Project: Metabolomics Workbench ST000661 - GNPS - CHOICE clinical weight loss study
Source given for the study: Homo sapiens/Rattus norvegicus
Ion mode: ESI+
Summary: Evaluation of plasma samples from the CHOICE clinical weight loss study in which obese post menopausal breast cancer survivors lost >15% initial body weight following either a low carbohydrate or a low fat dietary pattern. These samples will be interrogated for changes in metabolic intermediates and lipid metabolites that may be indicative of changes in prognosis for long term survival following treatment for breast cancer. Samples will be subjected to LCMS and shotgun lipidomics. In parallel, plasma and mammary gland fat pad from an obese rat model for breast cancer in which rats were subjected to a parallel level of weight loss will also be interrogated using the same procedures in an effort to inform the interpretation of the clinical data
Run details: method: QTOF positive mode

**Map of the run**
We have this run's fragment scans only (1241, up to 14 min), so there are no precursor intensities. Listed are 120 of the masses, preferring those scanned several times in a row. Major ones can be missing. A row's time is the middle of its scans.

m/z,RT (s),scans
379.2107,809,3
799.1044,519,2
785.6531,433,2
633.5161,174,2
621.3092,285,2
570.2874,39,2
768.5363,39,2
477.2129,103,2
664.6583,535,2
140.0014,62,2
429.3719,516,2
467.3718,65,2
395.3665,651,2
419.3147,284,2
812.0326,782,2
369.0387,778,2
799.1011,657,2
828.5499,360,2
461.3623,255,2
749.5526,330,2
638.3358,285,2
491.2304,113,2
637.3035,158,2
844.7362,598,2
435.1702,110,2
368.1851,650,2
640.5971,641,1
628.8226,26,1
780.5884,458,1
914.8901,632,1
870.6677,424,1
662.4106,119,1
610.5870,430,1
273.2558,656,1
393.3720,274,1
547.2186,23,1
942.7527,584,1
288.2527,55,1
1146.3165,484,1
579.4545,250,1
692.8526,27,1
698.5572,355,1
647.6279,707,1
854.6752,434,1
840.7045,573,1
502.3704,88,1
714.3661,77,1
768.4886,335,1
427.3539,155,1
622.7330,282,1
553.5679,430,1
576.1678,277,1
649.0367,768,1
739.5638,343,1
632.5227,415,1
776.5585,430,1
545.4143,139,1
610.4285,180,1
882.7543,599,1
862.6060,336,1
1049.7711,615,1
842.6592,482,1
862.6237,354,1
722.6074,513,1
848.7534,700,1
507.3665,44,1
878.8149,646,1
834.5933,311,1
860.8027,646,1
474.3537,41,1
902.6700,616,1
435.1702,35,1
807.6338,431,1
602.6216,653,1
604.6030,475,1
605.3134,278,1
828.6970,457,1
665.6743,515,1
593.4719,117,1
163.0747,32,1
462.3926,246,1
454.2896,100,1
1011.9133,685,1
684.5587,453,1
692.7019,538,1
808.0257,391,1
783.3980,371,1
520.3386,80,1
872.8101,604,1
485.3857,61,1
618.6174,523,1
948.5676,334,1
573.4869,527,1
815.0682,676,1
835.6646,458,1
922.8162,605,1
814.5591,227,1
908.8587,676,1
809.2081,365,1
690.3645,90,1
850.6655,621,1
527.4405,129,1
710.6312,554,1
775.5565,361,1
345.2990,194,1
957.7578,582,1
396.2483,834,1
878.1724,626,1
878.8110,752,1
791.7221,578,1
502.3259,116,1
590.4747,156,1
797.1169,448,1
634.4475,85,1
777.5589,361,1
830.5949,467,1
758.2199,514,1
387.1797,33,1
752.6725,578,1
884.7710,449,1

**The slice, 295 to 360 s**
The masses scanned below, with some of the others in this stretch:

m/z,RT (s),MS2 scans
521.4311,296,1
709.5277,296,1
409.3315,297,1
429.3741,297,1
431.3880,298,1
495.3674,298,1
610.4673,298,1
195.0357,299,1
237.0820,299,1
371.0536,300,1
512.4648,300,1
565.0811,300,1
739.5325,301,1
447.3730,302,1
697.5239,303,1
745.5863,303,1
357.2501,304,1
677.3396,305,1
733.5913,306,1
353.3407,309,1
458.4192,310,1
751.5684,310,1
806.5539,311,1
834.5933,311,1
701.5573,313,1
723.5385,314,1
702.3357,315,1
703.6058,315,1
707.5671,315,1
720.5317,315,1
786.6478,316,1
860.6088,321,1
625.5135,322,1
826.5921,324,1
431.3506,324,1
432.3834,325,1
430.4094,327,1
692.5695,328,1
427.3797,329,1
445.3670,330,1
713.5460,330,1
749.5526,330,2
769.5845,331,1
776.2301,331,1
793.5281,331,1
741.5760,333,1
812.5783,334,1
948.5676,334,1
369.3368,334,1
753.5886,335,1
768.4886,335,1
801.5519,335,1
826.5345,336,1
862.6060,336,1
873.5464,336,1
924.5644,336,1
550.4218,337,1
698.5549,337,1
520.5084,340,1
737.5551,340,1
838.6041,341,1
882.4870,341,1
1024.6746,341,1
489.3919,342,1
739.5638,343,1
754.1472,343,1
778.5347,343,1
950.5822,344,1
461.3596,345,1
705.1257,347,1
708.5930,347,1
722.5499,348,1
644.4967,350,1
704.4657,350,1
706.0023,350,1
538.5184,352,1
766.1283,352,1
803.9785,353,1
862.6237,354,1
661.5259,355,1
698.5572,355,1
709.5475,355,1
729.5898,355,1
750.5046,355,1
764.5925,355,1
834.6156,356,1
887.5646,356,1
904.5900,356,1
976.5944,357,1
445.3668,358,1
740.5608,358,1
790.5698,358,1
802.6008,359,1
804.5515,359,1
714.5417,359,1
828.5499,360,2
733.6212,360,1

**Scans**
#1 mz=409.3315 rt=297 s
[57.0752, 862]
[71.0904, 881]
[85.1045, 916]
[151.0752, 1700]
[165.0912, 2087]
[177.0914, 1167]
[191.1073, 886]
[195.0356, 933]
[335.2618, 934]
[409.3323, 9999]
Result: Best ion formula, uncertain: C25H45O4+. This scan alone may not settle the call.

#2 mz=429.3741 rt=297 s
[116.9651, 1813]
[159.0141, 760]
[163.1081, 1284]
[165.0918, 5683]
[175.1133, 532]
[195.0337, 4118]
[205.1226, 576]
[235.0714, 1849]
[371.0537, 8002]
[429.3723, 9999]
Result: Best ion formula, uncertain: C29H49O2+. This scan alone may not settle the call.

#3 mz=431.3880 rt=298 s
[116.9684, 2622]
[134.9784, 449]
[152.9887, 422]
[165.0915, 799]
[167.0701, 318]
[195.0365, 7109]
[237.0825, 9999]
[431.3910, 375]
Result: Best ion formula, uncertain: C29H51O2+. Much of the strong signal is not assigned to this ion.

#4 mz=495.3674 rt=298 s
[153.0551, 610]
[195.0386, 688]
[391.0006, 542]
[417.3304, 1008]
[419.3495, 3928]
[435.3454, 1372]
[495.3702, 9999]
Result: Best ion formula, uncertain: C29H51O6+. This scan alone may not settle the call.

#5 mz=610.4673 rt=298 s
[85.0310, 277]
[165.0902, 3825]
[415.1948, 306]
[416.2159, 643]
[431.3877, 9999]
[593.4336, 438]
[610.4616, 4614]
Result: [M+NH4]+ of C35H60O7; a weak lead is Cc1c(C)c2c(c(C)c1OC1OC(CO)C(O)C(O)C1O)CCC(C)(CCCC(C)CCCC(C)CCCC(C)C)O2 or something close to it. (p = 0.68). Class: Prenol lipids.
Assigned peaks: m/z 165.0902 C10H13O2+ | m/z 431.3877 C29H51O2+ | m/z 610.4616 C35H64NO7+ (precursor)

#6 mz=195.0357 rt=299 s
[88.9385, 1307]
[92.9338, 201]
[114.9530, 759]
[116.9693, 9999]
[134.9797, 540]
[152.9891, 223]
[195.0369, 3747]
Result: Likely inorganic or metal-containing ion. (p = 0.80)

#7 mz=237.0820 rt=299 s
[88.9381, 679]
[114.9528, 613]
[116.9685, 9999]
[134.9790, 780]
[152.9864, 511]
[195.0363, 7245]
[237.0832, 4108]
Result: Likely inorganic or metal-containing ion. (p = 0.93)

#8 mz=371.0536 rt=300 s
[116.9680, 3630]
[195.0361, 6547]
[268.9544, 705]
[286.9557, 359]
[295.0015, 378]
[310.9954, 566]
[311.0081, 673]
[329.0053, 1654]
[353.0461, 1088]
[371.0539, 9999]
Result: Likely metal adduct ion. (p = 0.78)

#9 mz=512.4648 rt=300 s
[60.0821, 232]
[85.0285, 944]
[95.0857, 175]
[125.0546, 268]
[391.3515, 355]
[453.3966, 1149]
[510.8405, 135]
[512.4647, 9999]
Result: [M+H]+ of CAR 24:0, C31H61NO4 (rule-based lipid annotation). The spectrum gives chain length, not branching or attachment site.
Assigned peaks: m/z 85.0285 C4H5O2+ | m/z 95.0857 C7H11+ | m/z 453.3966 C28H53O4+ | m/z 512.4647 C31H62NO4+ (precursor)

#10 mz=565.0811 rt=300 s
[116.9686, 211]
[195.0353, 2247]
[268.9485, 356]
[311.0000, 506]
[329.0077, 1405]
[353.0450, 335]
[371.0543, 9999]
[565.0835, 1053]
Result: Tentative formulas, best first: C16H27N2O16P2+ 0.21.

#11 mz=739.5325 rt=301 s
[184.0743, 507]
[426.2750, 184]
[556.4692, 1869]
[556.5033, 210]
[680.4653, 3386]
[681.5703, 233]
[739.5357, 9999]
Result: Ion C39H77N2NaO7P+, likely [M+Na]+ of C39H77N2O7P; structure open. (p = 0.93). Class: Sphingolipids.
Assigned peaks: m/z 556.4692 C34H63NNaO3+ | m/z 680.4653 C36H68NNaO7P+ | m/z 739.5357 C39H77N2NaO7P+ (precursor)

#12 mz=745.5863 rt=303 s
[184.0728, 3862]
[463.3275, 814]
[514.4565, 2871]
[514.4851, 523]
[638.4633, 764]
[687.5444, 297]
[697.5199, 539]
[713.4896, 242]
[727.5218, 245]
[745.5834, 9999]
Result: A weak lead: SM 36:2;O3, C41H81N2O7P, [M+H]+. This scan alone may not settle the call. (p = 0.68).
Assigned peaks: m/z 184.0728 C5H15NO4P+ | m/z 463.3275 C23H48N2O5P+ | m/z 514.4851 C31H64NO4+ | m/z 687.5444 C38H76N2O6P+ | m/z 745.5834 C41H82N2O7P+ (precursor)

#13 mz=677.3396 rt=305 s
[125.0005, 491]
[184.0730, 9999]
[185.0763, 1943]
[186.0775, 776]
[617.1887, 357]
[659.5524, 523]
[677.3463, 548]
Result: Tentative formulas, best first: C36H50N2NaO9+ 0.09.

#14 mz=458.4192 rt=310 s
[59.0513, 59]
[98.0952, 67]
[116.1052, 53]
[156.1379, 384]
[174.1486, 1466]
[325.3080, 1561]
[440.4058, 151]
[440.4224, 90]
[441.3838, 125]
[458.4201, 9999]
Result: Ion C27H56NO4+, likely [M+H]+ of C27H55NO4; structure open. (p = 0.76). Class: Fatty Acyls. This scan alone may not settle the call.
Assigned peaks: m/z 156.1379 C9H18NO+ | m/z 174.1486 C9H20NO2+ | m/z 458.4201 C27H56NO4+ (precursor)

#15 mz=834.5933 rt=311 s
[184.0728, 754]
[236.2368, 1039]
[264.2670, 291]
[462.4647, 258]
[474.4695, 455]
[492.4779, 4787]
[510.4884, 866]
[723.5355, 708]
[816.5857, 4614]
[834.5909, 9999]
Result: A weak lead: Hex2Cer 32:1;O2, C44H83NO13, [M+H]+. (p = 0.56).
Assigned peaks: m/z 236.2368 C16H30N+ | m/z 462.4647 C31H60NO+ | m/z 474.4695 C32H60NO+ | m/z 492.4779 C32H62NO2+ | m/z 510.4884 C32H64NO3+ | m/z 816.5857 C44H82NO12+ | m/z 834.5909 C44H84NO13+ (precursor)

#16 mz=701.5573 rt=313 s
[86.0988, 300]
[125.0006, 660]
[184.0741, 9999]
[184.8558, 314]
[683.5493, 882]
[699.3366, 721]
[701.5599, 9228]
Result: Fragments are those of a sphingomyelin. Mass fits SM 34:2;O2, C39H77N2O6P, as [M+H]+. Only the total of carbons and double bonds is known.
Assigned peaks: m/z 125.0006 C2H6O4P+ | m/z 184.0741 C5H15NO4P+ | m/z 683.5493 C39H76N2O5P+ | m/z 701.5599 C39H78N2O6P+ (precursor)

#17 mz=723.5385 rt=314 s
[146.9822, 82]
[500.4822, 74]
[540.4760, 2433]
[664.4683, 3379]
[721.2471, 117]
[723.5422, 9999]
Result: Elutes with scan 16, and the two masses fit one molecule, C39H77N2O6P, as [M+H]+ there and [M+Na]+ here. A weak lead: SM 34:2;O2, C39H77N2O6P, [M+Na]+. (p = 0.55).
Assigned peaks: m/z 664.4683 C36H68NNaO6P+ | m/z 723.5422 C39H77N2NaO6P+ (precursor)

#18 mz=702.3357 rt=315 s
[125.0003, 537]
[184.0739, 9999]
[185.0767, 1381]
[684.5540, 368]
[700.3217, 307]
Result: Tentative formulas, best first: C40H46F2N3O6+ 0.84. If right, neutral C40H45F2N3O6, [M+H]+.

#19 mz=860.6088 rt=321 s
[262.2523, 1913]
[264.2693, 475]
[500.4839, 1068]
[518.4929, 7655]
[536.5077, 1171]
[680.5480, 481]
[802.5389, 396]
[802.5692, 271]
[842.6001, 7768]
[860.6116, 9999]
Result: A weak lead: Hex2Cer 34:2;O2, C46H85NO13, [M+H]+. (p = 0.82).
Assigned peaks: m/z 262.2523 C18H32N+ | m/z 264.2693 C18H34N+ | m/z 500.4839 C34H62NO+ | m/z 518.4929 C34H64NO2+ | m/z 536.5077 C34H66NO3+ | m/z 680.5480 C40H74NO7+ | m/z 842.6001 C46H84NO12+ | m/z 860.6116 C46H86NO13+ (precursor)

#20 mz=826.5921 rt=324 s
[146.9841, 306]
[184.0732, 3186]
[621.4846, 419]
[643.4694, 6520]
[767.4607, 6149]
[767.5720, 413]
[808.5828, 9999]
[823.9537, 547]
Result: A weak lead: PC 38:4;O, C46H84NO9P, [M+H]+. This scan alone may not settle the call. (p = 0.65).
Assigned peaks: m/z 184.0732 C5H15NO4P+ | m/z 621.4846 C34H70O7P+ | m/z 643.4694 C36H68O7P+ | m/z 808.5828 C46H83NO8P+

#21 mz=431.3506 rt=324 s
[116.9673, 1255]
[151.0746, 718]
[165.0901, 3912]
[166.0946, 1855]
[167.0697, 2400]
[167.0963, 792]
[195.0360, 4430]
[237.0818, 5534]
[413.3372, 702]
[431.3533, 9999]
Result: The ion is C28H47O3+. This scan alone may not settle the call.

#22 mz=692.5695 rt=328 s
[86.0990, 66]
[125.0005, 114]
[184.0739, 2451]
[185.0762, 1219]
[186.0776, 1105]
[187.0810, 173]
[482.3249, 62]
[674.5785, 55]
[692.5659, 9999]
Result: Tentative formulas, best first: C37H79N3O6P+ 0.11.

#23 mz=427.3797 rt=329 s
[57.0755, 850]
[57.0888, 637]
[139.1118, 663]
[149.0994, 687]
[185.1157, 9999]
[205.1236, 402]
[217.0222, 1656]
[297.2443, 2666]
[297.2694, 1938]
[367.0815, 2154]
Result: The ion is C26H51O4+. This scan alone may not settle the call.

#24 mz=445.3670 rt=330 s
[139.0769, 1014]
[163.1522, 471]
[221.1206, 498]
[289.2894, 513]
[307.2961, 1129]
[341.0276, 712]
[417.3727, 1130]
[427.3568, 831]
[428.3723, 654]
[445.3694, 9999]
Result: Best ion formula, uncertain: C29H49O3+. This scan alone may not settle the call.

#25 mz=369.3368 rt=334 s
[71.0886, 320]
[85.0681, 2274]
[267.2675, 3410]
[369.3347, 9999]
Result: Best ion formula, uncertain: C23H45O3+. (p = 0.72).
Assigned peaks: m/z 267.2675 C18H35O+ | m/z 369.3347 C23H45O3+ (precursor)
Candidates for C23H44O3 [M+H]+, with the chance of each: 1-(oxan-2-yloxy)octadecan-9-one, CCCCCCCCCC(=O)CCCCCCCCOC1CCCCO1: 12% | oxolan-2-ylmethyl octadecanoate, CCCCCCCCCCCCCCCCCC(=O)OCC1CCCO1: 4% | other: 84%

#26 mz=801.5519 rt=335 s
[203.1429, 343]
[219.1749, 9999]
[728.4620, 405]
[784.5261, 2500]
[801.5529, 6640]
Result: [M+NH4]+ of C48H69N3O6; best candidate, uncertain: Irganox 3114, CC(C)(C)c1cc(Cn2c(=O)n(Cc3cc(C(C)(C)C)c(O)c(C(C)(C)C)c3)c(=O)n(Cc3cc(C(C)(C)C)c(O)c(C(C)(C)C)c3)c2=O)cc(C(C)(C)C)c1O. (p = 0.66). Class: Benzene and substituted derivatives.
Assigned peaks: m/z 219.1749 C15H23O+ | m/z 728.4620 C44H62N3O6+ | m/z 784.5261 C48H70N3O6+ | m/z 801.5529 C48H73N4O6+ (precursor)
Candidates for C48H69N3O6 [M+NH4]+, with the chance of each: Irganox 3114, CC(C)(C)c1cc(Cn2c(=O)n(Cc3cc(C(C)(C)C)c(O)c(C(C)(C)C)c3)c(=O)n(Cc3cc(C(C)(C)C)c(O)c(C(C)(C)C)c3)c2=O)cc(C(C)(C)C)c1O: 66% | other: 34%

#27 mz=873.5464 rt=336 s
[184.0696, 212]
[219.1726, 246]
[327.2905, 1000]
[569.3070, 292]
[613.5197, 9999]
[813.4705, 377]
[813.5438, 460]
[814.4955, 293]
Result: Lipid PI 37:4 (C46H81O13P, [M+H]+); chains and positions are not fixed. (p = 0.98).
Assigned peaks: m/z 327.2905 C20H39O3+ | m/z 613.5197 C40H69O4+

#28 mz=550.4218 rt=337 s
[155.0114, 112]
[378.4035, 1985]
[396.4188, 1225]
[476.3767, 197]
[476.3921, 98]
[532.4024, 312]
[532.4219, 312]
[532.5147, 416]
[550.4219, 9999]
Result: Best ion formula, uncertain: C29H61NO6P+. This scan alone may not settle the call.

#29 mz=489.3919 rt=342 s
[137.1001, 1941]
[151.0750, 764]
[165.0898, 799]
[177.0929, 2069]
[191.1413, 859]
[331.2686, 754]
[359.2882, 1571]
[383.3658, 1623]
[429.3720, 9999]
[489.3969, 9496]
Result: Best ion formula, uncertain: C31H53O4+. (p = 0.89). Class: Prenol lipids. This scan alone may not settle the call.
Assigned peaks: m/z 151.0750 C9H11O2+ | m/z 383.3658 C28H47+ | m/z 429.3720 C29H49O2+ | m/z 489.3969 C31H53O4+ (precursor)

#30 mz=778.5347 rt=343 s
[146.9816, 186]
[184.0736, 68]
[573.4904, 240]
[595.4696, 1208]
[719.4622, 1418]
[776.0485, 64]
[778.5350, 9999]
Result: Best ion formula, uncertain: C42H78NNaO8P+. (p = 0.51). Class: Glycerophospholipids.
Assigned peaks: m/z 146.9816 C2H5NaO4P+ | m/z 573.4904 C37H65O4+ | m/z 719.4622 C39H69NaO8P+ | m/z 778.5350 C42H78NNaO8P+ (precursor)

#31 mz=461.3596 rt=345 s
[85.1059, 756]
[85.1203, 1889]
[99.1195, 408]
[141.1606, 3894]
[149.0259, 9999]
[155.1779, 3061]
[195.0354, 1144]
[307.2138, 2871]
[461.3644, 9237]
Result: Best ion formula, uncertain: C29H49O4+. This scan alone may not settle the call. Much of the strong signal is not assigned to this ion.

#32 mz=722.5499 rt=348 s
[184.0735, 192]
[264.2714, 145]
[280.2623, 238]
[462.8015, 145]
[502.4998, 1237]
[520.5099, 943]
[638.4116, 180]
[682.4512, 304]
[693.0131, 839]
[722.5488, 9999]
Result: A weak lead: PC O-34:4, C42H78NO7P, [M+H-H2O]+. This scan alone may not settle the call. (p = 0.70).
Assigned peaks: m/z 184.0735 C5H15NO4P+ | m/z 280.2623 C18H34NO+ | m/z 502.4998 C34H64NO+ | m/z 520.5099 C34H66NO2+ | m/z 722.5488 C42H77NO6P+ (precursor)

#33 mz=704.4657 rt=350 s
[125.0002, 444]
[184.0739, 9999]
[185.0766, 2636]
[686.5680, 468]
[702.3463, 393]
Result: Level 3: PC O-32:8 | C40H66NO7P | [M+H]+.
Assigned peaks: m/z 125.0002 C2H6O4P+ | m/z 184.0739 C5H15NO4P+

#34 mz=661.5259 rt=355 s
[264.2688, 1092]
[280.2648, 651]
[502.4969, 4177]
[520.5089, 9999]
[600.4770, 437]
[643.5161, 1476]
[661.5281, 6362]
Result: Probably PE-Cer 34:1;O2, C36H73N2O6P, as [M+H]+. (p = 0.73).
Assigned peaks: m/z 264.2688 C18H34N+ | m/z 280.2648 C18H34NO+ | m/z 502.4969 C34H64NO+ | m/z 520.5089 C34H66NO2+ | m/z 600.4770 C34H67NO5P+ | m/z 643.5161 C36H72N2O5P+ | m/z 661.5281 C36H74N2O6P+ (precursor)

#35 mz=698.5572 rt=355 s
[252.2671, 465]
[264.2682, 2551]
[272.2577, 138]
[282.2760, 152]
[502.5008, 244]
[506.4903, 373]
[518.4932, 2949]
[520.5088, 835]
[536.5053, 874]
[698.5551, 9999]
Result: Level 3: HexCer 18:1;O2/16:1 | C40H75NO8 | [M+H]+.
Assigned peaks: m/z 264.2682 C18H34N+ | m/z 272.2577 C16H34NO2+ | m/z 502.5008 C34H64NO+ | m/z 518.4932 C34H64NO2+ | m/z 520.5088 C34H66NO2+ | m/z 536.5053 C34H66NO3+ | m/z 698.5551 C40H76NO8+ (precursor)

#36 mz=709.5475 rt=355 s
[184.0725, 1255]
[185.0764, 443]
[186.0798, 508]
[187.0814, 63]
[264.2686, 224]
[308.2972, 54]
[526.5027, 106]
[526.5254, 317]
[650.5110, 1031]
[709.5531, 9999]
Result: A weak lead: PC 29:0, C37H74NO8P, [M+NH4]+. (p = 0.61).
Assigned peaks: m/z 184.0725 C5H15NO4P+ | m/z 264.2686 C18H34N+ | m/z 650.5110 C35H73NO7P+ | m/z 709.5531 C37H78N2O8P+ (precursor)

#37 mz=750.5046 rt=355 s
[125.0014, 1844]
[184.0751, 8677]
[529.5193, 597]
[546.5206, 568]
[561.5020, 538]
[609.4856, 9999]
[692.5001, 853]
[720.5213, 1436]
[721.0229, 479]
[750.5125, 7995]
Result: The ion is C42H73NO8P+.

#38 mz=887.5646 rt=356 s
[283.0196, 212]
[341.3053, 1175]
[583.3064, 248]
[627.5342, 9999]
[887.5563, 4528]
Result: A weak lead: PI 38:4, C47H83O13P, [M+H]+. (p = 0.60).
Assigned peaks: m/z 341.3053 C21H41O3+ | m/z 627.5342 C41H71O4+ | m/z 887.5563 C47H84O13P+ (precursor)

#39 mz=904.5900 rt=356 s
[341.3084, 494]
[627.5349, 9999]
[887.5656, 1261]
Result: Comes out with scan 38, and the two masses fit one molecule, C47H83O13P, as [M+H]+ there and [M+NH4]+ here. Fragments are those of a phosphatidylinositol. Mass fits PI 38:4, C47H83O13P, as [M+NH4]+.
Assigned peaks: m/z 627.5349 C41H71O4+ | m/z 887.5656 C47H84O13P+

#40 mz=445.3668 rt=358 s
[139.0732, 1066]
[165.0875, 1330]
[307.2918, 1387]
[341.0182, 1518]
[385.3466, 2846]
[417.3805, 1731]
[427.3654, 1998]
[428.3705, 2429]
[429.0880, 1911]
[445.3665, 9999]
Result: Best ion formula, uncertain: C29H49O3+.

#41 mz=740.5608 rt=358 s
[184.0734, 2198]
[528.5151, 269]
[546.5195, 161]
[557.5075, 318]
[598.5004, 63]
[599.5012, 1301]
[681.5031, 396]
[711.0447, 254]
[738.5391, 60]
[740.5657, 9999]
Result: Level 3: PC O-34:4 | C42H78NO7P | [M+H]+.
Assigned peaks: m/z 184.0734 C5H15NO4P+ | m/z 528.5151 C36H66NO+ | m/z 599.5012 C39H67O4+ | m/z 740.5657 C42H79NO7P+ (precursor)

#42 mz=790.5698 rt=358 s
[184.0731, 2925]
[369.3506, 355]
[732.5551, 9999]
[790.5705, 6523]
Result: Best ion formula, uncertain: C46H81NO7P+. This scan alone may not settle the call. Much of the strong signal is not assigned to this ion.

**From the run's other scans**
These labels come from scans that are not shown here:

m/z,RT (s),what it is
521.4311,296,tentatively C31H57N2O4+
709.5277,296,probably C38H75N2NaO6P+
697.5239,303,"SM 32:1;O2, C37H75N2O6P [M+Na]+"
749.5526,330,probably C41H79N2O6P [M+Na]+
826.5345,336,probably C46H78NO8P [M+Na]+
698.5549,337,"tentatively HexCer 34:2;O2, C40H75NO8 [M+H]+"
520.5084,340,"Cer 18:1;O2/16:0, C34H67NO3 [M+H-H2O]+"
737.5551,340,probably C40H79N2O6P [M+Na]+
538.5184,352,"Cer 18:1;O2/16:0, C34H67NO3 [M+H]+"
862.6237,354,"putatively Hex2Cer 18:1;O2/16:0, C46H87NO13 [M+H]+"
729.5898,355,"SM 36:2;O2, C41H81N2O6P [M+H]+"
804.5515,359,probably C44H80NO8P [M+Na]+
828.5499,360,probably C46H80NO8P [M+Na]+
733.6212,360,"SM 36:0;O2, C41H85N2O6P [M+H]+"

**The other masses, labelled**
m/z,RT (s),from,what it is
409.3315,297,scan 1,tentatively C25H45O4+
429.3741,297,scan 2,tentatively C29H49O2+
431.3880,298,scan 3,tentatively C29H51O2+ (the spectrum may be mixed)
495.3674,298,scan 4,tentatively C29H51O6+
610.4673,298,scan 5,"tentatively Cc1c(C)c2c(c(C)c1OC1OC(CO)C(O)C(O)C1O)CCC(C)(CCCC(C)CCCC(C)CCCC(C)C)O2 or an isomer, C35H60O7 [M+NH4]+"
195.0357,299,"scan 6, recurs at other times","probably an inorganic or metal-containing ion (perhaps background, or a peak's tail)"
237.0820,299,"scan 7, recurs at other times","probably an inorganic or metal-containing ion (perhaps background, or a peak's tail)"
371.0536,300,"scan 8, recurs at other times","probably a metal adduct ion (perhaps background, or a peak's tail)"
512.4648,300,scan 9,"CAR 24:0, C31H61NO4 [M+H]+"
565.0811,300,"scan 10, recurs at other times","not assigned (perhaps background, or a peak's tail)"
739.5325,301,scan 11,probably C39H77N2O7P [M+Na]+
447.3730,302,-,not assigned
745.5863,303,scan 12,"tentatively SM 36:2;O3, C41H81N2O7P [M+H]+"
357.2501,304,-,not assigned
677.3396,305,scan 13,not assigned
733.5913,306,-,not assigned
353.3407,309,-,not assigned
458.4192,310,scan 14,probably C27H55NO4 [M+H]+
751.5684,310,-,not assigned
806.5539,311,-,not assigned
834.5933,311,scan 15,"tentatively Hex2Cer 32:1;O2, C44H83NO13 [M+H]+"
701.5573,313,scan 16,"SM 34:2;O2, C39H77N2O6P [M+H]+"
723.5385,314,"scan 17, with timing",probably [M+Na]+ of the molecule that gives 701.5573 (SM 34:2;O2)
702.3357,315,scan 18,not assigned
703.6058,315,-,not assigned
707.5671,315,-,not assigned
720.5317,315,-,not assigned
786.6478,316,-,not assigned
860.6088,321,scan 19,"tentatively Hex2Cer 34:2;O2, C46H85NO13 [M+H]+"
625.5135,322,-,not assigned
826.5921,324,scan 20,"tentatively PC 38:4;O, C46H84NO9P [M+H]+"
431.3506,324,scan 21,probably C28H47O3+
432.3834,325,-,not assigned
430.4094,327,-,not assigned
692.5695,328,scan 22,not assigned
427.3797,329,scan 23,probably C26H51O4+
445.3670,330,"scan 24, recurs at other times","tentatively C29H49O3+ (perhaps background, or a peak's tail)"
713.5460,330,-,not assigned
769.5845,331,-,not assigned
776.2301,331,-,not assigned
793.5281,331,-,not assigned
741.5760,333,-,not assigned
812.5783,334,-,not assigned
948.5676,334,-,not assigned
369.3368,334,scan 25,tentatively C23H45O3+
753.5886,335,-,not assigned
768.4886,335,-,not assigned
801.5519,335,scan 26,"tentatively Irganox 3114, C48H69N3O6 [M+NH4]+, usually a lab contaminant"
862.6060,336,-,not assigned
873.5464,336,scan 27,"PI 37:4, C46H81O13P [M+H]+"
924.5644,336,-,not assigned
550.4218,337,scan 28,tentatively C29H61NO6P+
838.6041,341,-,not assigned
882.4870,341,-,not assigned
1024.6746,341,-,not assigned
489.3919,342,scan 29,tentatively C31H53O4+
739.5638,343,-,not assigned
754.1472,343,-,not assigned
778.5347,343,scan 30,tentatively C42H78NNaO8P+
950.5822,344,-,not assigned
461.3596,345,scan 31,tentatively C29H49O4+ (the spectrum may be mixed)
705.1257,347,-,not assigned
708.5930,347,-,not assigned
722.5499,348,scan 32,"tentatively PC O-34:4, C42H78NO7P [M+H-H2O]+"
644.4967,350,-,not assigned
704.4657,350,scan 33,"PC O-32:8, C40H66NO7P [M+H]+"
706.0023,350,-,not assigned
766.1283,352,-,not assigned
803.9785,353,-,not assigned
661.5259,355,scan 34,"likely PE-Cer 34:1;O2, C36H73N2O6P [M+H]+"
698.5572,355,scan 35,"HexCer 18:1;O2/16:1, C40H75NO8 [M+H]+"
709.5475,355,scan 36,"tentatively PC 29:0, C37H74NO8P [M+NH4]+"
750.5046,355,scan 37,probably C42H73NO8P+
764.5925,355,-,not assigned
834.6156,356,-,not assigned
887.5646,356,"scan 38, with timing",probably [M+H]+ of the molecule that gives 904.5900 (PI 38:4)
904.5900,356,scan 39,"PI 38:4, C47H83O13P [M+NH4]+"
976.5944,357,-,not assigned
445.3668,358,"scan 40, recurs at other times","tentatively C29H49O3+ (perhaps background, or a peak's tail)"
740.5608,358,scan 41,"PC O-34:4, C42H78NO7P [M+H]+"
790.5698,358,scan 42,tentatively C46H81NO7P+ (the spectrum may be mixed)
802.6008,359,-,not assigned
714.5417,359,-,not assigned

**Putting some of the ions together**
- At 313 s, 2 masses probably come from one molecule, SM 34:2;O2 (C39H77N2O6P): 701.5573 [M+H]+ and 723.5385 [M+Na]+.
- At 356 s, 2 masses probably come from one molecule, PI 38:4 (C47H83O13P): 904.5900 [M+NH4]+ and 887.5646 [M+H]+.